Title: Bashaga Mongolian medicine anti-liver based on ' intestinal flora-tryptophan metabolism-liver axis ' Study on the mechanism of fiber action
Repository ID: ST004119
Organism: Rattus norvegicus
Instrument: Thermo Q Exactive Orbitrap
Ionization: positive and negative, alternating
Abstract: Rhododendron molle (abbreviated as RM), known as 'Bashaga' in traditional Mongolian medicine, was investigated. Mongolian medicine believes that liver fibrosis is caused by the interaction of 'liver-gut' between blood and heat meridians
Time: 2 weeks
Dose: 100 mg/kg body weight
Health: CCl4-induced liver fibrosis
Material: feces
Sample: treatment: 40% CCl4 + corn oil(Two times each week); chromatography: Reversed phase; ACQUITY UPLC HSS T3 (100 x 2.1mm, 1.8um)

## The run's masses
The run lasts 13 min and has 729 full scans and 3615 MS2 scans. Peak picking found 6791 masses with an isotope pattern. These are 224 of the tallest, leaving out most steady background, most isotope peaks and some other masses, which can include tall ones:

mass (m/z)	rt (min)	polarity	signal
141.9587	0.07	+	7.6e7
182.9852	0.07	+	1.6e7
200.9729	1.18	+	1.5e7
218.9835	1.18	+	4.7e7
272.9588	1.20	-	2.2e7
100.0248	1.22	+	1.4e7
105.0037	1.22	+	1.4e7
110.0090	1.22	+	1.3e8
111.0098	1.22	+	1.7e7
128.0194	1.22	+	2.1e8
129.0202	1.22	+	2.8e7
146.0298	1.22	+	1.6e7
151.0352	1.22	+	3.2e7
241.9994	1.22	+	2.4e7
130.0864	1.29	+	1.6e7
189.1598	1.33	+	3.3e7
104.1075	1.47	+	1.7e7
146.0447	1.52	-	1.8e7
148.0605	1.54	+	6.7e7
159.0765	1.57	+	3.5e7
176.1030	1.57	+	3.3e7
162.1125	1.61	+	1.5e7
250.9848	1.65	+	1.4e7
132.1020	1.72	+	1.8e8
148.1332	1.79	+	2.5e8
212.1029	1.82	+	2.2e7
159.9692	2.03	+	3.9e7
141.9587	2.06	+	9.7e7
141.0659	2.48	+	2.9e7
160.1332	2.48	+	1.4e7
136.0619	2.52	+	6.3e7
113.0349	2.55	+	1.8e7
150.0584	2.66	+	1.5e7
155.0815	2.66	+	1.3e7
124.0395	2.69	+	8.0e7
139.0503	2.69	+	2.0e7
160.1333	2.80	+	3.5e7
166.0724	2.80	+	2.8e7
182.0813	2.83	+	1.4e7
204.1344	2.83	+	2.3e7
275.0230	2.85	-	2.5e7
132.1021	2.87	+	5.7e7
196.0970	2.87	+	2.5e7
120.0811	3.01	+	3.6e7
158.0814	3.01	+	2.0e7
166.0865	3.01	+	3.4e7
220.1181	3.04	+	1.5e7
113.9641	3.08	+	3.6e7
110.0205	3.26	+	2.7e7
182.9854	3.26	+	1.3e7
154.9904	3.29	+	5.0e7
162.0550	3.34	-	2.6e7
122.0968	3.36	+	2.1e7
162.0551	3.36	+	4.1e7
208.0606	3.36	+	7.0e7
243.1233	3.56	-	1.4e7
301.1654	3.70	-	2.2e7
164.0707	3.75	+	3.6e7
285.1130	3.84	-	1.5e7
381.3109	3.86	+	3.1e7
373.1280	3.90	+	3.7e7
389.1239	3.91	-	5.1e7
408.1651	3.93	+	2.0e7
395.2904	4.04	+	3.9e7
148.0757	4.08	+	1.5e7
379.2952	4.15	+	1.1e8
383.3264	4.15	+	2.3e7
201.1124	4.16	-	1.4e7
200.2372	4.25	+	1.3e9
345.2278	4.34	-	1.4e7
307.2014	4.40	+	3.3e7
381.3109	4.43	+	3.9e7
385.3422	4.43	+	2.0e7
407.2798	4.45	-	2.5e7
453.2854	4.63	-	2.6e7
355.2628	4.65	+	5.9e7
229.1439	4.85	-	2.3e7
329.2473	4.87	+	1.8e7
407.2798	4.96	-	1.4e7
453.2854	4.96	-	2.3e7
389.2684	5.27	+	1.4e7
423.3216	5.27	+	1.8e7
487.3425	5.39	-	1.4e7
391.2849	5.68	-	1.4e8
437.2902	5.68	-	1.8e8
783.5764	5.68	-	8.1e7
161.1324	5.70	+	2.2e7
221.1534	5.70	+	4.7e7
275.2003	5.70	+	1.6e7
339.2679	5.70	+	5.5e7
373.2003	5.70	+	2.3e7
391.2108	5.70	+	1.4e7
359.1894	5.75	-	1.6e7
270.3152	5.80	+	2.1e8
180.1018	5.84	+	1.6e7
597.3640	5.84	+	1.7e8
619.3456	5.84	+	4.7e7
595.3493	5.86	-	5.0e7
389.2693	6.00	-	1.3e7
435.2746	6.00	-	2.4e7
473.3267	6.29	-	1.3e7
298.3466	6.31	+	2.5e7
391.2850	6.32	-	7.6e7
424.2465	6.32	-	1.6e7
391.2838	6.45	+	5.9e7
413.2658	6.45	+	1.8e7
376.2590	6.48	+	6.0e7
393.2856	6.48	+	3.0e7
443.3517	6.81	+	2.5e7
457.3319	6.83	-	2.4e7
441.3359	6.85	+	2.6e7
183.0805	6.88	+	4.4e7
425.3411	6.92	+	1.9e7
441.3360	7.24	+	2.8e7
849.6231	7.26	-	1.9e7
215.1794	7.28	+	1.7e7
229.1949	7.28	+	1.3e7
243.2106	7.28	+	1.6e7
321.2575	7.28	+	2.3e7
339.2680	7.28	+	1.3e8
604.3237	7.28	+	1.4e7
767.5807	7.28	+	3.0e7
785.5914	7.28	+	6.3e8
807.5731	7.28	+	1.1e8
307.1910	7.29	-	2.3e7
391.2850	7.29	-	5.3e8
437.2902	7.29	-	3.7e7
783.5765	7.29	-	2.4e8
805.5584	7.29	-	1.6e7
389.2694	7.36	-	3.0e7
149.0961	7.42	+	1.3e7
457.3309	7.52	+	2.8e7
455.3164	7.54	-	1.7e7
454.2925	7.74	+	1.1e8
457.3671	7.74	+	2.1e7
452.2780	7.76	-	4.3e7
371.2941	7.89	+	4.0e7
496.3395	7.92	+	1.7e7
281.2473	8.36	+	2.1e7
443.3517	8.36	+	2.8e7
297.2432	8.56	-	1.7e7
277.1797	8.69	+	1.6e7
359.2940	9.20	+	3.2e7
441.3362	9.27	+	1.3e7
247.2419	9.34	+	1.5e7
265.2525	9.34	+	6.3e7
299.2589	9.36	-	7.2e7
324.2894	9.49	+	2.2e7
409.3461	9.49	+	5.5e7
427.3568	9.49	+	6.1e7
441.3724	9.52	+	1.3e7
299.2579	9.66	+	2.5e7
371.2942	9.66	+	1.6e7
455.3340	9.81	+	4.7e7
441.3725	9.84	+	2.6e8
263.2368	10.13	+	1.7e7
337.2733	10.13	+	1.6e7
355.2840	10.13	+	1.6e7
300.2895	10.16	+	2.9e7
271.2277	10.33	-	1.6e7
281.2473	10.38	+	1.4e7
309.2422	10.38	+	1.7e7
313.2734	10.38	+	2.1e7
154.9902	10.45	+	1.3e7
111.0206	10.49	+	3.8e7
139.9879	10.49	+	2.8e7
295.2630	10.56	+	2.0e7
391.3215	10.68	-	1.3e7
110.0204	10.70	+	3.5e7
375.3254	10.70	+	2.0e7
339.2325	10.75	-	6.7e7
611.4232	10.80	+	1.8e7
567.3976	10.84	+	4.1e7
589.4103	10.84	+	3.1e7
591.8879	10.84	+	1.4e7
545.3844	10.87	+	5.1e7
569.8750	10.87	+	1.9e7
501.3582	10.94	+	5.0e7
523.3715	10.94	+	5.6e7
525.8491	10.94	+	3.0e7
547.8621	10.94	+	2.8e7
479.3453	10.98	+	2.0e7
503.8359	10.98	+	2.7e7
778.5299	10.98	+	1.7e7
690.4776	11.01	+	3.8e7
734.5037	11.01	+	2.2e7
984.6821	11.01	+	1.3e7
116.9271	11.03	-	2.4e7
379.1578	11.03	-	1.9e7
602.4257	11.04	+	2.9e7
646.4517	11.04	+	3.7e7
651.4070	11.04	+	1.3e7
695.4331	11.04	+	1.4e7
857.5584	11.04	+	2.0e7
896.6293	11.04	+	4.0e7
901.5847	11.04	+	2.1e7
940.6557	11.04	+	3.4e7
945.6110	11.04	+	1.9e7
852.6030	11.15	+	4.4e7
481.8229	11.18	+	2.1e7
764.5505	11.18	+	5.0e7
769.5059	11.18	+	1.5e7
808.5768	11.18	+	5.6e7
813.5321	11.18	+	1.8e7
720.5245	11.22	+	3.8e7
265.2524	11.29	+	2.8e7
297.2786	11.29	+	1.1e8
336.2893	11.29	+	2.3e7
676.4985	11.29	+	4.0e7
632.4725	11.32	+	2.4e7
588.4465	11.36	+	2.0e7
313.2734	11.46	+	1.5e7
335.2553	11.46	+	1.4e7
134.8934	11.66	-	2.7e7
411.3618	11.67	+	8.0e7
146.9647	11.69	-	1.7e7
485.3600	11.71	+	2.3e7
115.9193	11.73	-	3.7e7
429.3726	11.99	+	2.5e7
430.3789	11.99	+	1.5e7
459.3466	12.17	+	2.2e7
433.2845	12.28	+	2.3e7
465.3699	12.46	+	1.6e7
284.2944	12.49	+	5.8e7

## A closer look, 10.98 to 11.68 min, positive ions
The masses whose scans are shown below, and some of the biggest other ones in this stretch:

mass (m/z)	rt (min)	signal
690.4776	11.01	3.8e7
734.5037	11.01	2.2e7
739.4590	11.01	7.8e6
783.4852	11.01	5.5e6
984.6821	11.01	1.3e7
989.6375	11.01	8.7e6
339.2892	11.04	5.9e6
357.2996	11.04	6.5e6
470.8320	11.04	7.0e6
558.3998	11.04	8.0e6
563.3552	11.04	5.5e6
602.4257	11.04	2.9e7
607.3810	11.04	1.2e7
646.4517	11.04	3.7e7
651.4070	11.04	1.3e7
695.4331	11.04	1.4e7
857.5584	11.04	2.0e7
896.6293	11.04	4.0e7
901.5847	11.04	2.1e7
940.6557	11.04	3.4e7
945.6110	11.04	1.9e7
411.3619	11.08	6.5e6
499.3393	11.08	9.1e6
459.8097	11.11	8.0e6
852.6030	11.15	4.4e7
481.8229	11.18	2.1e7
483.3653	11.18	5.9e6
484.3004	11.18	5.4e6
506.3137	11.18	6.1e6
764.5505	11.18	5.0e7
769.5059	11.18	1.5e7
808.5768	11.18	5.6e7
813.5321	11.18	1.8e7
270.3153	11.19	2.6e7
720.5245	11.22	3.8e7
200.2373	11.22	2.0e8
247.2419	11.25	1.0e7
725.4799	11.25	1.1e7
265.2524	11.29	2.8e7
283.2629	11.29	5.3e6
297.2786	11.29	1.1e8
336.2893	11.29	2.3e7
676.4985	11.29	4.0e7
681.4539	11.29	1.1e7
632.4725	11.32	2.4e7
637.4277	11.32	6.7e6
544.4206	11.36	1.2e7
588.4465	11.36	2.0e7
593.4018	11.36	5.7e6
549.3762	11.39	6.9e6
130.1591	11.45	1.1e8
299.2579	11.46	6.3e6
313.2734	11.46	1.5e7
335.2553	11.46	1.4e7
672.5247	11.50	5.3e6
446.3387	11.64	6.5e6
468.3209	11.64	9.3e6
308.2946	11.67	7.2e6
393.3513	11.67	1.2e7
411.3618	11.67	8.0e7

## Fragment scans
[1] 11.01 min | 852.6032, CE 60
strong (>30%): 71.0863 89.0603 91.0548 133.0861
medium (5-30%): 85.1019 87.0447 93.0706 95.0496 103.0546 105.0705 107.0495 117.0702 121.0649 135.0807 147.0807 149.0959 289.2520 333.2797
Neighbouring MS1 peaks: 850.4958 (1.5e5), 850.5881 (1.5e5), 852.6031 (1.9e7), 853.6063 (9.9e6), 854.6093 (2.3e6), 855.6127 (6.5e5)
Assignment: Best ion formula, uncertain: C44H86NO14+.
Peak assignments: 333.2797: C22H37O2+; 149.0959: C10H13O+; 147.0807: C10H11O+; 135.0807: C9H11O+; 133.0861: C6H13O3+; 121.0649: C8H9O+; 117.0702: C9H9+; 107.0495: C7H7O+; 105.0705: C8H9+; 103.0546: C8H7+; 95.0496: C6H7O+; 93.0706: C7H9+; 91.0548: C7H7+; 89.0603: C4H9O2+; 87.0447: C4H7O2+; 85.1019: C6H13+; 71.0863: C5H11+
Chance of each structure for C44H82O14 [M+NH4]+: CCCCCCCCCCCCc1ccc(OCCOCCOCCOCCOCCOCCOCCOCCOCCOCCOCCOCCOCCO)cc1 (in silico) 0.19; other 0.81

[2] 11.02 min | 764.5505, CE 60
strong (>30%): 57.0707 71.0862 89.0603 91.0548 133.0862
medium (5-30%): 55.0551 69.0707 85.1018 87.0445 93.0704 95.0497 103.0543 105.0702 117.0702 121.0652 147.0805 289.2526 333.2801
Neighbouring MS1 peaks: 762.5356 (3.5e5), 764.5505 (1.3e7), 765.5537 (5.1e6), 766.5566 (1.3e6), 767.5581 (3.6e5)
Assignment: Ion C40H78NO12+, likely [M+NH4]+ of C40H74O12; structure open.
Peak assignments: 333.2801: C22H37O2+; 147.0805: C10H11O+; 133.0862: C6H13O3+; 121.0652: C8H9O+; 117.0702: C9H9+; 105.0702: C8H9+; 103.0543: C8H7+; 95.0497: C6H7O+; 93.0704: C7H9+; 91.0548: C7H7+; 89.0603: C4H9O2+; 87.0445: C4H7O2+; 85.1018: C6H13+; 71.0862: C5H11+; 69.0707: C5H9+; 57.0707: C4H9+; 55.0551: C4H7+
Chance of each structure for C40H74O12 [M+NH4]+: CCCCCCCCCCCCc1ccc(OCCOCCOCCOCCOCCOCCOCCOCCOCCOCCOCCO)cc1 (in silico) 0.15; other 0.85

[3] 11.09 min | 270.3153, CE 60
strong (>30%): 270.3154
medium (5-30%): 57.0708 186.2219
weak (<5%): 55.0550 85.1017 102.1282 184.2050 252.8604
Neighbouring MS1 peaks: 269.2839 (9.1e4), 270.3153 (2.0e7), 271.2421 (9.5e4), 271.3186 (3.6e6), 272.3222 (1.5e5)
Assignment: The ion is C18H40N+. Class: Organonitrogen compounds.
Peak assignments: 270.3154: C18H40N+ precursor; 186.2219: C12H28N+ loss of C6H12; 102.1282: C6H16N+ loss of C12H24; 85.1017: C6H13+ loss of C12H27N; 57.0708: C4H9+

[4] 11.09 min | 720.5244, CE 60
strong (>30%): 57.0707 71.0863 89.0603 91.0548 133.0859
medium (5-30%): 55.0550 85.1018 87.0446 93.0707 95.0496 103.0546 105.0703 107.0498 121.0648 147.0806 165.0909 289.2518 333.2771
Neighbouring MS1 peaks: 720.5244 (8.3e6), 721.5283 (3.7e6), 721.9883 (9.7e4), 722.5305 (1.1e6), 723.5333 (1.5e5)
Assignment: Ion C38H74NO11+, likely [M+NH4]+ of C38H70O11; structure open.
Peak assignments: 165.0909: C10H13O2+; 147.0806: C10H11O+; 121.0648: C8H9O+; 107.0498: C7H7O+; 105.0703: C8H9+; 103.0546: C8H7+; 95.0496: C6H7O+; 93.0707: C7H9+; 91.0548: C7H7+; 87.0446: C4H7O2+; 85.1018: C6H13+; 71.0863: C5H11+; 57.0707: C4H9+; 55.0550: C4H7+
Chance of each structure for C38H70O11 [M+NH4]+: CCCCCCCCCCCCc1ccc(OCCOCCOCCOCCOCCOCCOCCOCCOCCOCCO)cc1 (in silico) 0.17; other 0.83

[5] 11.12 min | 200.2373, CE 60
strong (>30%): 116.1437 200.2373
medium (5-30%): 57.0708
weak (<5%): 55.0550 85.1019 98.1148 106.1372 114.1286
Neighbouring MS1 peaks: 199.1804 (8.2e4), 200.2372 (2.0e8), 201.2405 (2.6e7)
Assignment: The ion is C13H30N+. Class: Organonitrogen compounds.
Peak assignments: 200.2373: C13H30N+ precursor; 116.1437: C7H18N+ loss of C6H12; 85.1019: C6H13+ loss of C7H17N; 57.0708: C4H9+ loss of C9H21N

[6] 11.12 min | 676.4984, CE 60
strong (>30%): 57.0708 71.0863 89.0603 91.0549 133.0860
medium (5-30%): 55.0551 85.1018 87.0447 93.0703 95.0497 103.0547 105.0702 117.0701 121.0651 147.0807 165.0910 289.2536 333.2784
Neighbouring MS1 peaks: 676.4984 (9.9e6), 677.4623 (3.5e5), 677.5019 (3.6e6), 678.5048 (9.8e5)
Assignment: Ion C36H70NO10+, likely [M+NH4]+ of C36H66O10; structure open.
Peak assignments: 289.2536: C20H33O+; 165.0910: C10H13O2+; 147.0807: C10H11O+; 121.0651: C8H9O+; 117.0701: C9H9+; 105.0702: C8H9+; 103.0547: C8H7+; 95.0497: C6H7O+; 93.0703: C7H9+; 91.0549: C7H7+; 87.0447: C4H7O2+; 85.1018: C6H13+; 71.0863: C5H11+; 57.0708: C4H9+; 55.0551: C4H7+
Chance of each structure for C36H66O10 [M+NH4]+: CCCCCCCCCCCCc1ccc(OCCOCCOCCOCCOCCOCCOCCOCCOCCO)cc1 0.47; CCCCCCCCCCc1ccc(OCCCCOCCOCCOCCOCCOCCOCCOCCOCCO)cc1 (in silico) 0.03; other 0.50

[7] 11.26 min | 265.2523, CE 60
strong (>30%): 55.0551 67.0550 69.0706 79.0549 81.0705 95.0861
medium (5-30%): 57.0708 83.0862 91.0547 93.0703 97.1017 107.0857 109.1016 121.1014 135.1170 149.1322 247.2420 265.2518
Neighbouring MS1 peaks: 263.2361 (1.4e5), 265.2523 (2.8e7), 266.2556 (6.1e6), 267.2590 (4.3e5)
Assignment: Ion C18H33O+, likely [M+H-H2O]+ of C18H34O2; structure open.
Peak assignments: 265.2518: C18H33O+ precursor; 149.1322: C11H17+ loss of C7H16O; 135.1170: C10H15+ loss of C8H18O; 121.1014: C9H13+ loss of C9H20O; 109.1016: C8H13+ loss of C10H20O; 107.0857: C8H11+ loss of C10H22O; 97.1017: C7H13+ loss of C11H20O; 95.0861: C7H11+ loss of C11H22O; 93.0703: C7H9+ loss of C11H24O; 91.0547: C7H7+; 83.0862: C6H11+ loss of C12H22O; 81.0705: C6H9+ loss of C12H24O; 79.0549: C6H7+ loss of C12H26O; 69.0706: C5H9+ loss of C13H24O; 67.0550: C5H7+ loss of C13H26O; 57.0708: C4H9+; 55.0551: C4H7+

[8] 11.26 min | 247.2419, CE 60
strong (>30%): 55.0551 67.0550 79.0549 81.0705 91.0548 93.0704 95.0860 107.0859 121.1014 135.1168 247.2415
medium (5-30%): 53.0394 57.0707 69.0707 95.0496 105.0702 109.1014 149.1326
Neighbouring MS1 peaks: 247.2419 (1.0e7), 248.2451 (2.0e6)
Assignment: Elutes with scan 7, and the two masses fit one molecule, C18H34O2, as [M+H-H2O]+ there and [M+H-2H2O]+ here. That would make the ion C18H31+.
Peak assignments: 247.2415: C18H31+ precursor; 149.1326: C11H17+ loss of C7H14; 135.1168: C10H15+ loss of C8H16; 121.1014: C9H13+ loss of C9H18; 109.1014: C8H13+ loss of C10H18; 107.0859: C8H11+ loss of C10H20; 105.0702: C8H9+ loss of C10H22; 95.0860: C7H11+ loss of C11H20; 93.0704: C7H9+ loss of C11H22; 91.0548: C7H7+ loss of C11H24; 81.0705: C6H9+ loss of C12H22; 79.0549: C6H7+ loss of C12H24; 69.0707: C5H9+ loss of C13H22; 67.0550: C5H7+ loss of C13H24; 57.0707: C4H9+ loss of C14H22; 55.0551: C4H7+ loss of C14H24; 53.0394: C4H5+ loss of C14H26
Chance of each structure: octadeca-3,6,9,12-tetraene, CCC=CCC=CCC=CCC=CCCCCC as [M+H]+ 0.19; octadeca-7,9,12-trien-6-ol, CCCCCC=CCC=CC=CC(O)CCCCC as [M+H-H2O]+ 0.07; other 0.74

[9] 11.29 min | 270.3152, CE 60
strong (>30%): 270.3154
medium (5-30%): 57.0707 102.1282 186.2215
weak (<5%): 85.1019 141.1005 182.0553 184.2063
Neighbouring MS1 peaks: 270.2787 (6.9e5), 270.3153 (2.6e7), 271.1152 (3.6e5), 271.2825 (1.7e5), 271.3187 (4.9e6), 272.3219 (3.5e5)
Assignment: The ion is C18H40N+.
Peak assignments: 270.3154: C18H40N+ precursor; 186.2215: C12H28N+ loss of C6H12; 184.2063: C12H26N+ loss of C6H14; 102.1282: C6H16N+ loss of C12H24; 85.1019: C6H13+ loss of C12H27N; 57.0707: C4H9+

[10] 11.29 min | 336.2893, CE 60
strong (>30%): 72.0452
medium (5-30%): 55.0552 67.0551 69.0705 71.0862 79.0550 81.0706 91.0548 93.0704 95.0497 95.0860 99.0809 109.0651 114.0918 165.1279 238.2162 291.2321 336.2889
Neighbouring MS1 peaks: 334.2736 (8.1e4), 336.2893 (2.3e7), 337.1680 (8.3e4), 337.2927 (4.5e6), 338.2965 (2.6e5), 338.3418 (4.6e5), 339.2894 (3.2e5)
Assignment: The ion is C21H38NO2+.
Peak assignments: 336.2889: C21H38NO2+ precursor; 291.2321: C19H31O2+ loss of C2H7N; 165.1279: C11H17O+ loss of C10H21NO; 114.0918: C6H12NO+; 109.0651: C7H9O+; 99.0809: C6H11O+; 95.0860: C7H11+; 95.0497: C6H7O+; 93.0704: C7H9+; 91.0548: C7H7+; 81.0706: C6H9+; 79.0550: C6H7+; 72.0452: C3H6NO+; 71.0862: C5H11+; 69.0705: C5H9+; 67.0551: C5H7+; 55.0552: C4H7+

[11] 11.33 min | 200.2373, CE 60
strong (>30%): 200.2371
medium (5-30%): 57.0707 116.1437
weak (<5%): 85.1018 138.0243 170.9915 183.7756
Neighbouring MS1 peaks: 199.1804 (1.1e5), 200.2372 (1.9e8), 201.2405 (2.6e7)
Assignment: The ion is C13H30N+.
Peak assignments: 200.2371: C13H30N+ precursor; 116.1437: C7H18N+ loss of C6H12; 57.0707: C4H9+ loss of C9H21N

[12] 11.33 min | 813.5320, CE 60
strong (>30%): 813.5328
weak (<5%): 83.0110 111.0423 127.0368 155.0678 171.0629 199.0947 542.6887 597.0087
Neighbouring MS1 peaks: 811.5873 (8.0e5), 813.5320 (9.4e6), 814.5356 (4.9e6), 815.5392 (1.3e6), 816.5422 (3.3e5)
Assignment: Ion C42H78NaO13+, likely [M+Na]+ of C42H78O13; structure open. Another ion of the same compound would help confirm this.
Peak assignments: 813.5328: C42H78NaO13+ precursor; 199.0947: C8H16NaO4+; 171.0629: C6H12NaO4+; 155.0678: C6H12NaO3+; 127.0368: C4H8NaO3+; 111.0423: C4H8NaO2+; 83.0110: C2H4NaO2+

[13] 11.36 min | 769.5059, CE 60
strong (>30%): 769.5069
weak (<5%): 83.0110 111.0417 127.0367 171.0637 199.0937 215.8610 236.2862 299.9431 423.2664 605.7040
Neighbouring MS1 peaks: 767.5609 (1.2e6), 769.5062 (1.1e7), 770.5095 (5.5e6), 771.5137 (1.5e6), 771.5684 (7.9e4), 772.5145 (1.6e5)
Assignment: This mass peaks at the same time as that of scan 2, and together they fit one molecule, C40H74O12, as [M+NH4]+ there and [M+Na]+ here. So this ion is probably C40H74NaO12+.

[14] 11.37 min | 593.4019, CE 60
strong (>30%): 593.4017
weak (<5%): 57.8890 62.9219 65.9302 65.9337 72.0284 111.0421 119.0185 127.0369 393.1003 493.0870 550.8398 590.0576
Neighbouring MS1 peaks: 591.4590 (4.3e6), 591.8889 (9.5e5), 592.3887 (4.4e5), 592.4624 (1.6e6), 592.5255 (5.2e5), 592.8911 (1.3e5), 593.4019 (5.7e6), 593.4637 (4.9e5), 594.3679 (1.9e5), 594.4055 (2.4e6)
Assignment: The ion is C32H58NaO8+. Another ion of the same compound would help confirm this.

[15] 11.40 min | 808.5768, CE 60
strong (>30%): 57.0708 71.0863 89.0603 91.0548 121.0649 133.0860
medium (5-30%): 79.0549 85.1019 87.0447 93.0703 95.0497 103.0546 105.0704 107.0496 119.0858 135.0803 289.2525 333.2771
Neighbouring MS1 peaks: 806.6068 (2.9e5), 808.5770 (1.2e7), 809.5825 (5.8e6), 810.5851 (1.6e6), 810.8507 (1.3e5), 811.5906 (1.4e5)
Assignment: Elutes with scan 12, and together they fit one molecule, C42H78O13, as [M+Na]+ there and [M+NH4]+ here. So this ion is probably C42H82NO13+.
Peak assignments: 135.0803: C9H11O+; 133.0860: C6H13O3+; 121.0649: C8H9O+; 119.0858: C9H11+; 107.0496: C7H7O+; 105.0704: C8H9+; 103.0546: C8H7+; 95.0497: C6H7O+; 93.0703: C7H9+; 91.0548: C7H7+; 89.0603: C4H9O2+; 87.0447: C4H7O2+; 85.1019: C6H13+; 79.0549: C6H7+; 71.0863: C5H11+; 57.0708: C4H9+
Chance of each structure for C42H78O13 [M+NH4]+: CCCCCCCCCCCCc1ccc(OCCOCCOCCOCCOCCOCCOCCOCCOCCOCCOCCOCCO)cc1 (in silico) 0.15; CC(C)CCCCC(CC(C)C)c1ccc(OCCOCCOCCOCCOCCOCCOCCOCCOCCOCCOCCOCCO)cc1 0.08; other 0.77

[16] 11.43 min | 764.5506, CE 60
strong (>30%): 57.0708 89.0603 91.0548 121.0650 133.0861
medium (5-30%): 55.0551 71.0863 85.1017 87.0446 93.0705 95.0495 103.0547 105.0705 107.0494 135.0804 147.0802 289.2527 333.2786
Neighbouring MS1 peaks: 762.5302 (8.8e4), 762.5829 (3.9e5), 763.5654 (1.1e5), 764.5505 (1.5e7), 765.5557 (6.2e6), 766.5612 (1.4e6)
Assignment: Ion C40H78NO12+, likely [M+NH4]+ of C40H74O12; structure open.
Peak assignments: 147.0802: C10H11O+; 135.0804: C9H11O+; 133.0861: C6H13O3+; 121.0650: C8H9O+; 107.0494: C7H7O+; 105.0705: C8H9+; 103.0547: C8H7+; 95.0495: C6H7O+; 93.0705: C7H9+; 91.0548: C7H7+; 89.0603: C4H9O2+; 87.0446: C4H7O2+; 85.1017: C6H13+; 71.0863: C5H11+; 57.0708: C4H9+; 55.0551: C4H7+
Chance of each structure for C40H74O12 [M+NH4]+: CCCCCCCCCCCCc1ccc(OCCOCCOCCOCCOCCOCCOCCOCCOCCOCCOCCO)cc1 (in silico) 0.15; other 0.85

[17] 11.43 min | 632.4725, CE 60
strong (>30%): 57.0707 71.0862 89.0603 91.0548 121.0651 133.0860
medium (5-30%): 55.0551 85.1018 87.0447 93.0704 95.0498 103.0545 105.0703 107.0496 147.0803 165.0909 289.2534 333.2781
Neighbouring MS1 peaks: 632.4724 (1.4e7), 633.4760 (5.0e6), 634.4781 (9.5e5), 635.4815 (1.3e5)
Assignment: Ion C34H66NO9+, likely [M+NH4]+ of C34H62O9; structure open.
Peak assignments: 289.2534: C20H33O+; 165.0909: C10H13O2+; 147.0803: C10H11O+; 121.0651: C8H9O+; 107.0496: C7H7O+; 105.0703: C8H9+; 103.0545: C8H7+; 95.0498: C6H7O+; 93.0704: C7H9+; 91.0548: C7H7+; 87.0447: C4H7O2+; 85.1018: C6H13+; 71.0862: C5H11+; 57.0707: C4H9+; 55.0551: C4H7+
Chance of each structure for C34H62O9 [M+NH4]+: CCCCCCCCCCCCc1ccc(OCCOCCOCCOCCOCCOCCOCCOCCO)cc1 (in silico) 0.15; CCCCCCCCCCc1ccc(OCCCCOCCOCCOCCOCCOCCOCCOCCO)cc1 (in silico) 0.03; other 0.82

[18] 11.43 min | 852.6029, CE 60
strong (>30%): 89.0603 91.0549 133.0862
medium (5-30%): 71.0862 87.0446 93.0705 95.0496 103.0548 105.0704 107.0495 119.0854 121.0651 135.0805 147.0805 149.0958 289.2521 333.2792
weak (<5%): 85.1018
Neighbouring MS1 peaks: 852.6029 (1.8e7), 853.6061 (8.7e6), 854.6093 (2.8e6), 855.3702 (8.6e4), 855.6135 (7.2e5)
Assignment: Best ion formula, uncertain: C44H86NO14+.
Peak assignments: 149.0958: C10H13O+; 147.0805: C10H11O+; 135.0805: C9H11O+; 133.0862: C6H13O3+; 121.0651: C8H9O+; 119.0854: C9H11+; 107.0495: C7H7O+; 105.0704: C8H9+; 103.0548: C8H7+; 95.0496: C6H7O+; 93.0705: C7H9+; 91.0549: C7H7+; 89.0603: C4H9O2+; 87.0446: C4H7O2+; 85.1018: C6H13+; 71.0862: C5H11+
Chance of each structure for C44H82O14 [M+NH4]+: CCCCCCCCCCCCc1ccc(OCCOCCOCCOCCOCCOCCOCCOCCOCCOCCOCCOCCOCCO)cc1 (in silico) 0.19; other 0.81

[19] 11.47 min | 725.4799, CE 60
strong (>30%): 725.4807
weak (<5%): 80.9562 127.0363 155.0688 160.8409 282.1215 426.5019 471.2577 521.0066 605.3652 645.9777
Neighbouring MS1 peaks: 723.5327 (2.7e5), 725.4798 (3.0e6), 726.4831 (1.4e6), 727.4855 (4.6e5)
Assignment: This mass peaks at the same time as that of scan 4, and together they fit one molecule, C38H70O11, as [M+NH4]+ there and [M+Na]+ here. The ion is then C38H70NaO11+.

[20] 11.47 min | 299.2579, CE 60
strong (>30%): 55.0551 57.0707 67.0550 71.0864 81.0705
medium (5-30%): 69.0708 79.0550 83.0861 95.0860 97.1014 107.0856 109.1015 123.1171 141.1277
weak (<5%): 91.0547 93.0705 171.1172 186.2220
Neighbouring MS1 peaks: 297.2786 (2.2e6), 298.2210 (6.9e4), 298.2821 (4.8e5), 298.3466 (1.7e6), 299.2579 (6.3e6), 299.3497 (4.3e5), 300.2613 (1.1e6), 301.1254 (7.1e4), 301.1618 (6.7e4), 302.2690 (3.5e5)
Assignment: The ion is C18H35O3+.
Peak assignments: 141.1277: C9H17O+ loss of C9H18O2; 123.1171: C9H15+ loss of C9H20O3; 109.1015: C8H13+ loss of C10H22O3; 107.0856: C8H11+; 97.1014: C7H13+; 95.0860: C7H11+; 93.0705: C7H9+; 91.0547: C7H7+; 83.0861: C6H11+; 81.0705: C6H9+; 79.0550: C6H7+; 71.0864: C5H11+; 69.0708: C5H9+; 67.0550: C5H7+; 57.0707: C4H9+; 55.0551: C4H7+

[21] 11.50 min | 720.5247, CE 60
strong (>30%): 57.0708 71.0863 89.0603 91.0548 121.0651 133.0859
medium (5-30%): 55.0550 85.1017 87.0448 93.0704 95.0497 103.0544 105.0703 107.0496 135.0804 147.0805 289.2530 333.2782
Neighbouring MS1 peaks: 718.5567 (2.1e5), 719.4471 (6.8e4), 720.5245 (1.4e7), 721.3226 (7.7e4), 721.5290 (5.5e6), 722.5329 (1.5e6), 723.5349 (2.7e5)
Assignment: Ion C38H74NO11+, likely [M+NH4]+ of C38H70O11; structure open.
Peak assignments: 289.2530: C20H33O+; 147.0805: C10H11O+; 135.0804: C9H11O+; 121.0651: C8H9O+; 107.0496: C7H7O+; 105.0703: C8H9+; 103.0544: C8H7+; 95.0497: C6H7O+; 93.0704: C7H9+; 91.0548: C7H7+; 87.0448: C4H7O2+; 85.1017: C6H13+; 71.0863: C5H11+; 57.0708: C4H9+; 55.0550: C4H7+
Chance of each structure for C38H70O11 [M+NH4]+: CCCCCCCCCCCCc1ccc(OCCOCCOCCOCCOCCOCCOCCOCCOCCOCCO)cc1 (in silico) 0.17; other 0.83

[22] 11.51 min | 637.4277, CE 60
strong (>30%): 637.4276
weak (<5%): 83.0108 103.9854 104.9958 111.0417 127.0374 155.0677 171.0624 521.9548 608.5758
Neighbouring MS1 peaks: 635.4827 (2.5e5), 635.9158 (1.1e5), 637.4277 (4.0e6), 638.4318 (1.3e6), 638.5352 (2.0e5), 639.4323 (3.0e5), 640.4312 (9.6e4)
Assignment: Elutes with scan 17, and the two masses fit one molecule, C34H62O9, as [M+NH4]+ there and [M+Na]+ here. That would make the ion C34H62NaO9+.
Peak assignments: 637.4276: C34H62NaO9+ precursor; 155.0677: C6H12NaO3+; 127.0374: C4H8NaO3+; 111.0417: C4H8NaO2+; 104.9958: C4H2NaO2+; 83.0108: C2H4NaO2+

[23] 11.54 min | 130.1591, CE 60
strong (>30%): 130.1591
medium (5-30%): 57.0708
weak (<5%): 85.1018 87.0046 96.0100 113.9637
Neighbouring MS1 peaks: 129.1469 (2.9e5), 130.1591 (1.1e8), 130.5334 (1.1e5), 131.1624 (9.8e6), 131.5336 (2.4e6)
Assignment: The ion is C8H20N+.
Peak assignments: 130.1591: C8H20N+ precursor; 85.1018: C6H13+ loss of C2H7N; 57.0708: C4H9+ loss of C4H11N

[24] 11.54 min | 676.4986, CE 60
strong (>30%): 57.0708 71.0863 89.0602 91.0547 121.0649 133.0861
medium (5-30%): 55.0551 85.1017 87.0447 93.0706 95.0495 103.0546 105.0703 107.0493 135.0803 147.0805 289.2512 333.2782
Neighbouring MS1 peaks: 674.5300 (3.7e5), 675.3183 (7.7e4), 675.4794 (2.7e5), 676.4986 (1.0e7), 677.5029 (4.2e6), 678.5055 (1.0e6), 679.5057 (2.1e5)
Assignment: Ion C36H70NO10+, likely [M+NH4]+ of C36H66O10; structure open.
Peak assignments: 147.0805: C10H11O+; 135.0803: C9H11O+; 121.0649: C8H9O+; 107.0493: C7H7O+; 105.0703: C8H9+; 103.0546: C8H7+; 95.0495: C6H7O+; 93.0706: C7H9+; 91.0547: C7H7+; 87.0447: C4H7O2+; 85.1017: C6H13+; 71.0863: C5H11+; 57.0708: C4H9+; 55.0551: C4H7+
Chance of each structure for C36H66O10 [M+NH4]+: CCCCCCCCCCCCc1ccc(OCCOCCOCCOCCOCCOCCOCCOCCOCCO)cc1 0.47; CCCCCCCCCCc1ccc(OCCCCOCCOCCOCCOCCOCCOCCOCCOCCO)cc1 (in silico) 0.03; other 0.50

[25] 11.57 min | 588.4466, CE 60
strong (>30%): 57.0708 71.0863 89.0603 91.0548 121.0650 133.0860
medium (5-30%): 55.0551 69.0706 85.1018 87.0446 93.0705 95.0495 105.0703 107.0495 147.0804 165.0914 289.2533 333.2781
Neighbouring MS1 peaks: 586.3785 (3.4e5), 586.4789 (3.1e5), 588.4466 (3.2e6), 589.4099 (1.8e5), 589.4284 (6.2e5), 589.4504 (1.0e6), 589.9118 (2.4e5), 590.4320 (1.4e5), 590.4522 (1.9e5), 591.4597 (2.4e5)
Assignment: Tentatively CCCCCCCCCCCCc1ccc(OCCOCCOCCOCCOCCOCCOCCO)cc1 or a related isomer (C32H58O8, [M+NH4]+).
Peak assignments: 289.2533: C20H33O+; 165.0914: C10H13O2+; 147.0804: C10H11O+; 121.0650: C8H9O+; 107.0495: C7H7O+; 105.0703: C8H9+; 95.0495: C6H7O+; 93.0705: C7H9+; 91.0548: C7H7+; 87.0446: C4H7O2+; 85.1018: C6H13+; 71.0863: C5H11+; 69.0706: C5H9+; 57.0708: C4H9+; 55.0551: C4H7+
Chance of each structure for C32H58O8 [M+NH4]+: CCCCCCCCCCCCc1ccc(OCCOCCOCCOCCOCCOCCOCCO)cc1 0.09; CCCCCCCCCCC(C)c1ccc(OCCOCCOCCOCCOCCOCCOCCO)cc1 (in silico) 0.03; other 0.88

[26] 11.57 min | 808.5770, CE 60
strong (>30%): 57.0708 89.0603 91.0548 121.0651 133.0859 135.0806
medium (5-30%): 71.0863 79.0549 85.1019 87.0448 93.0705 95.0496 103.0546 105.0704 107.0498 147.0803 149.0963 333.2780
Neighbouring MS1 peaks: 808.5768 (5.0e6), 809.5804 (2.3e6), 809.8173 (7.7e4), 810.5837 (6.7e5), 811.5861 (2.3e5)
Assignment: This mass peaks at the same time as that of scan 12, and together they fit one molecule, C42H78O13, as [M+Na]+ there and [M+NH4]+ here. So this ion is probably C42H82NO13+.
Peak assignments: 149.0963: C10H13O+; 147.0803: C10H11O+; 135.0806: C9H11O+; 133.0859: C6H13O3+; 121.0651: C8H9O+; 107.0498: C7H7O+; 105.0704: C8H9+; 103.0546: C8H7+; 95.0496: C6H7O+; 93.0705: C7H9+; 91.0548: C7H7+; 89.0603: C4H9O2+; 87.0448: C4H7O2+; 85.1019: C6H13+; 79.0549: C6H7+; 71.0863: C5H11+; 57.0708: C4H9+
Chance of each structure for C42H78O13 [M+NH4]+: CCCCCCCCCCCCc1ccc(OCCOCCOCCOCCOCCOCCOCCOCCOCCOCCOCCOCCO)cc1 (in silico) 0.15; CC(C)CCCCC(CC(C)C)c1ccc(OCCOCCOCCOCCOCCOCCOCCOCCOCCOCCOCCOCCO)cc1 0.08; other 0.77

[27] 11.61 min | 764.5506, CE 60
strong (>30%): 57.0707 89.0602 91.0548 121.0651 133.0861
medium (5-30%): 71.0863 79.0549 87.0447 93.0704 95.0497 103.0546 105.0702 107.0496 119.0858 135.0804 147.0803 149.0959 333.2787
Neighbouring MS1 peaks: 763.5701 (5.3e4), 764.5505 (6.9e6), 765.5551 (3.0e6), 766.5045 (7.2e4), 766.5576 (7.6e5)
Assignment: Ion C40H78NO12+, likely [M+NH4]+ of C40H74O12; structure open.
Peak assignments: 149.0959: C10H13O+; 147.0803: C10H11O+; 135.0804: C9H11O+; 133.0861: C6H13O3+; 121.0651: C8H9O+; 119.0858: C9H11+; 107.0496: C7H7O+; 105.0702: C8H9+; 103.0546: C8H7+; 95.0497: C6H7O+; 93.0704: C7H9+; 91.0548: C7H7+; 89.0602: C4H9O2+; 87.0447: C4H7O2+; 79.0549: C6H7+; 71.0863: C5H11+; 57.0707: C4H9+
Chance of each structure for C40H74O12 [M+NH4]+: CCCCCCCCCCCCc1ccc(OCCOCCOCCOCCOCCOCCOCCOCCOCCOCCOCCO)cc1 (in silico) 0.15; other 0.85

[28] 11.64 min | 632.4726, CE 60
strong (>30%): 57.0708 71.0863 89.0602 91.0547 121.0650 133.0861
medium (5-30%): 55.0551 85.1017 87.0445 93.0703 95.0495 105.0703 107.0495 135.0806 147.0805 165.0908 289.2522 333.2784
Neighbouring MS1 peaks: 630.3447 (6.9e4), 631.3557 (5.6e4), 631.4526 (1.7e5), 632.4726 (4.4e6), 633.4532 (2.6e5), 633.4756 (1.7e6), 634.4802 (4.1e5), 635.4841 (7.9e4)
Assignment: Ion C34H66NO9+, likely [M+NH4]+ of C34H62O9; structure open. Class: Phenol ethers.
Peak assignments: 165.0908: C10H13O2+; 147.0805: C10H11O+; 135.0806: C9H11O+; 121.0650: C8H9O+; 107.0495: C7H7O+; 105.0703: C8H9+; 95.0495: C6H7O+; 93.0703: C7H9+; 91.0547: C7H7+; 87.0445: C4H7O2+; 85.1017: C6H13+; 71.0863: C5H11+; 57.0708: C4H9+; 55.0551: C4H7+
Chance of each structure for C34H62O9 [M+NH4]+: CCCCCCCCCCCCc1ccc(OCCOCCOCCOCCOCCOCCOCCOCCO)cc1 (in silico) 0.15; CCCCCCCCCCc1ccc(OCCCCOCCOCCOCCOCCOCCOCCOCCO)cc1 (in silico) 0.03; other 0.82

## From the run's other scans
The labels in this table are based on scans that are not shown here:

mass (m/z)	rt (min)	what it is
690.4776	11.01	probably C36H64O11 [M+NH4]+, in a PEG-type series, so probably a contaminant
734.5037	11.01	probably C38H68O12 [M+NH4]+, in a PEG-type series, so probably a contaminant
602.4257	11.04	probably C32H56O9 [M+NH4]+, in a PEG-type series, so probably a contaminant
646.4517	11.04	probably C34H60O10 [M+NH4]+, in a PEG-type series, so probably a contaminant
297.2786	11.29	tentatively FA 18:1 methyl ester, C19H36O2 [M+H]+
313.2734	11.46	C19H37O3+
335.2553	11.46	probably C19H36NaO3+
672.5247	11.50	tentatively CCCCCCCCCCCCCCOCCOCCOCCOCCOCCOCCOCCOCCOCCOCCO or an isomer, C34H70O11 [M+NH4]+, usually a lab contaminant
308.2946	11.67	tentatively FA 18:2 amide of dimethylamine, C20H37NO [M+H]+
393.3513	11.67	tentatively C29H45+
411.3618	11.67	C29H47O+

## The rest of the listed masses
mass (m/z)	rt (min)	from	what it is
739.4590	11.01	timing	probably [M+Na]+ of the molecule that gives 734.5037 (C38H68O12), in a PEG-type series, so probably a contaminant
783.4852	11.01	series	probably an ethoxylated polymer, in a series 44.026 Da apart in neutral mass
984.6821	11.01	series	probably an ethoxylated polymer, in a series 44.026 Da apart in neutral mass
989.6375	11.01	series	probably an ethoxylated polymer, in a series 44.026 Da apart in neutral mass
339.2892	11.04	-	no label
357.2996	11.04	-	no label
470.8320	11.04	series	probably an ethoxylated polymer, in a series 44.026 Da apart in neutral mass
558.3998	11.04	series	probably an ethoxylated polymer, in a series 44.026 Da apart in neutral mass
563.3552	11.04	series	probably an ethoxylated polymer, in a series 44.026 Da apart in neutral mass
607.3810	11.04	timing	probably [M+Na]+ of the molecule that gives 602.4257 (C32H56O9), in a PEG-type series, so probably a contaminant
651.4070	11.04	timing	probably [M+Na]+ of the molecule that gives 646.4517 (C34H60O10), in a PEG-type series, so probably a contaminant
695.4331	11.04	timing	probably [M+Na]+ of the molecule that gives 690.4776 (C36H64O11), in a PEG-type series, so probably a contaminant
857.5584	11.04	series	probably an ethoxylated polymer, in a series 44.026 Da apart in neutral mass
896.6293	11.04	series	probably an ethoxylated polymer, in a series 44.026 Da apart in neutral mass
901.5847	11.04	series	probably an ethoxylated polymer, in a series 44.026 Da apart in neutral mass
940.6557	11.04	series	probably an ethoxylated polymer, in a series 44.026 Da apart in neutral mass
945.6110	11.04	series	probably an ethoxylated polymer, in a series 44.026 Da apart in neutral mass
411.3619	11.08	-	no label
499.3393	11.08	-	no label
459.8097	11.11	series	probably an ethoxylated polymer, in a series 44.026 Da apart in neutral mass
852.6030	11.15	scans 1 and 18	tentatively C44H86NO14+, in a PEG-type series, so probably a contaminant
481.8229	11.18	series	probably an ethoxylated polymer, in a series 44.026 Da apart in neutral mass
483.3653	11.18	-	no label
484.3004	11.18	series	probably an ethoxylated polymer, in a series 44.026 Da apart in neutral mass
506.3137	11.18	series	probably an ethoxylated polymer, in a series 44.026 Da apart in neutral mass
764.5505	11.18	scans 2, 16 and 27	probably C40H74O12 [M+NH4]+, in a PEG-type series, so probably a contaminant
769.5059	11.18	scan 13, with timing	probably [M+Na]+ of the molecule that gives 764.5505 (C40H74O12), in a PEG-type series, so probably a contaminant
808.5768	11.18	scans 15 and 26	probably C42H78O13 [M+NH4]+, in a PEG-type series, so probably a contaminant
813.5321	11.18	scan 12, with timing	probably [M+Na]+ of the molecule that gives 808.5768 (C42H78O13), in a PEG-type series, so probably a contaminant
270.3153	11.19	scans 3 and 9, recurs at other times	C18H40N+ (perhaps background, or a peak's tail)
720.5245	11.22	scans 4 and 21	probably C38H70O11 [M+NH4]+, in a PEG-type series, so probably a contaminant
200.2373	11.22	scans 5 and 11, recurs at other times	C13H30N+ (perhaps background, or a peak's tail)
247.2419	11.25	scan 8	C18H31+
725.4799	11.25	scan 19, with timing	probably [M+Na]+ of the molecule that gives 720.5245 (C38H70O11), in a PEG-type series, so probably a contaminant
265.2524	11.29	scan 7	probably C18H34O2 [M+H-H2O]+
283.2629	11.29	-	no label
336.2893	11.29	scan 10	C21H38NO2+
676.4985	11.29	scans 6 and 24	probably C36H66O10 [M+NH4]+, in a PEG-type series, so probably a contaminant
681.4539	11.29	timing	probably [M+Na]+ of the molecule that gives 676.4985 (C36H66O10), in a PEG-type series, so probably a contaminant
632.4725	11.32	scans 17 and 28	probably C34H62O9 [M+NH4]+, in a PEG-type series, so probably a contaminant
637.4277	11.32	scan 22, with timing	probably [M+Na]+ of the molecule that gives 632.4725 (C34H62O9), in a PEG-type series, so probably a contaminant
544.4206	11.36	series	probably an ethoxylated polymer, in a series 44.026 Da apart in neutral mass
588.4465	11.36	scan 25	tentatively CCCCCCCCCCCCc1ccc(OCCOCCOCCOCCOCCOCCOCCO)cc1 or an isomer, C32H58O8 [M+NH4]+, usually a lab contaminant
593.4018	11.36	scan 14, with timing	probably [M+Na]+ of the molecule that gives 588.4465 (tentatively CCCCCCCCCCCCc1ccc(OCCOCCOCCOCCOCCOCCOCCO)cc1 or an isomer), usually a lab contaminant
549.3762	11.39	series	probably an ethoxylated polymer, in a series 44.026 Da apart in neutral mass
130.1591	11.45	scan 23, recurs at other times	C8H20N+ (perhaps background, or a peak's tail)
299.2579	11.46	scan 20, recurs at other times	C18H35O3+ (perhaps background, or a peak's tail)
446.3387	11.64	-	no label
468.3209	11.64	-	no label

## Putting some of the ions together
- At 11.01 min, 2 masses probably come from one molecule, C36H64O11, in a PEG-type series, so probably a contaminant: 690.4776 [M+NH4]+ and 695.4331 [M+Na]+.
- At 11.01 min, 2 masses probably come from one molecule, C38H68O12, in a PEG-type series, so probably a contaminant: 734.5037 [M+NH4]+ and 739.4590 [M+Na]+.
- At 11.04 min, 2 masses probably come from one molecule, C34H60O10, in a PEG-type series, so probably a contaminant: 646.4517 [M+NH4]+ and 651.4070 [M+Na]+.
- At 11.04 min, 2 masses probably come from one molecule, C32H56O9, in a PEG-type series, so probably a contaminant: 602.4257 [M+NH4]+ and 607.3810 [M+Na]+.
- At 11.18 min, 2 masses probably come from one molecule, C42H78O13, in a PEG-type series, so probably a contaminant: 808.5768 [M+NH4]+ and 813.5321 [M+Na]+.
- At 11.18 min, 2 masses probably come from one molecule, C40H74O12, in a PEG-type series, so probably a contaminant: 764.5505 [M+NH4]+ and 769.5059 [M+Na]+.
- At 11.22 min, 2 masses probably come from one molecule, C38H70O11, in a PEG-type series, so probably a contaminant: 720.5245 [M+NH4]+ and 725.4799 [M+Na]+.
- At 11.29 min, 2 masses probably come from one molecule, C36H66O10, in a PEG-type series, so probably a contaminant: 676.4985 [M+NH4]+ and 681.4539 [M+Na]+.
- At 11.32 min, 2 masses probably come from one molecule, C34H62O9, in a PEG-type series, so probably a contaminant: 632.4725 [M+NH4]+ and 637.4277 [M+Na]+.
- At 11.36 min, 2 masses probably come from one molecule, tentatively CCCCCCCCCCCCc1ccc(OCCOCCOCCOCCOCCOCCOCCO)cc1 or an isomer (C32H58O8), usually a lab contaminant: 588.4465 [M+NH4]+ and 593.4018 [M+Na]+.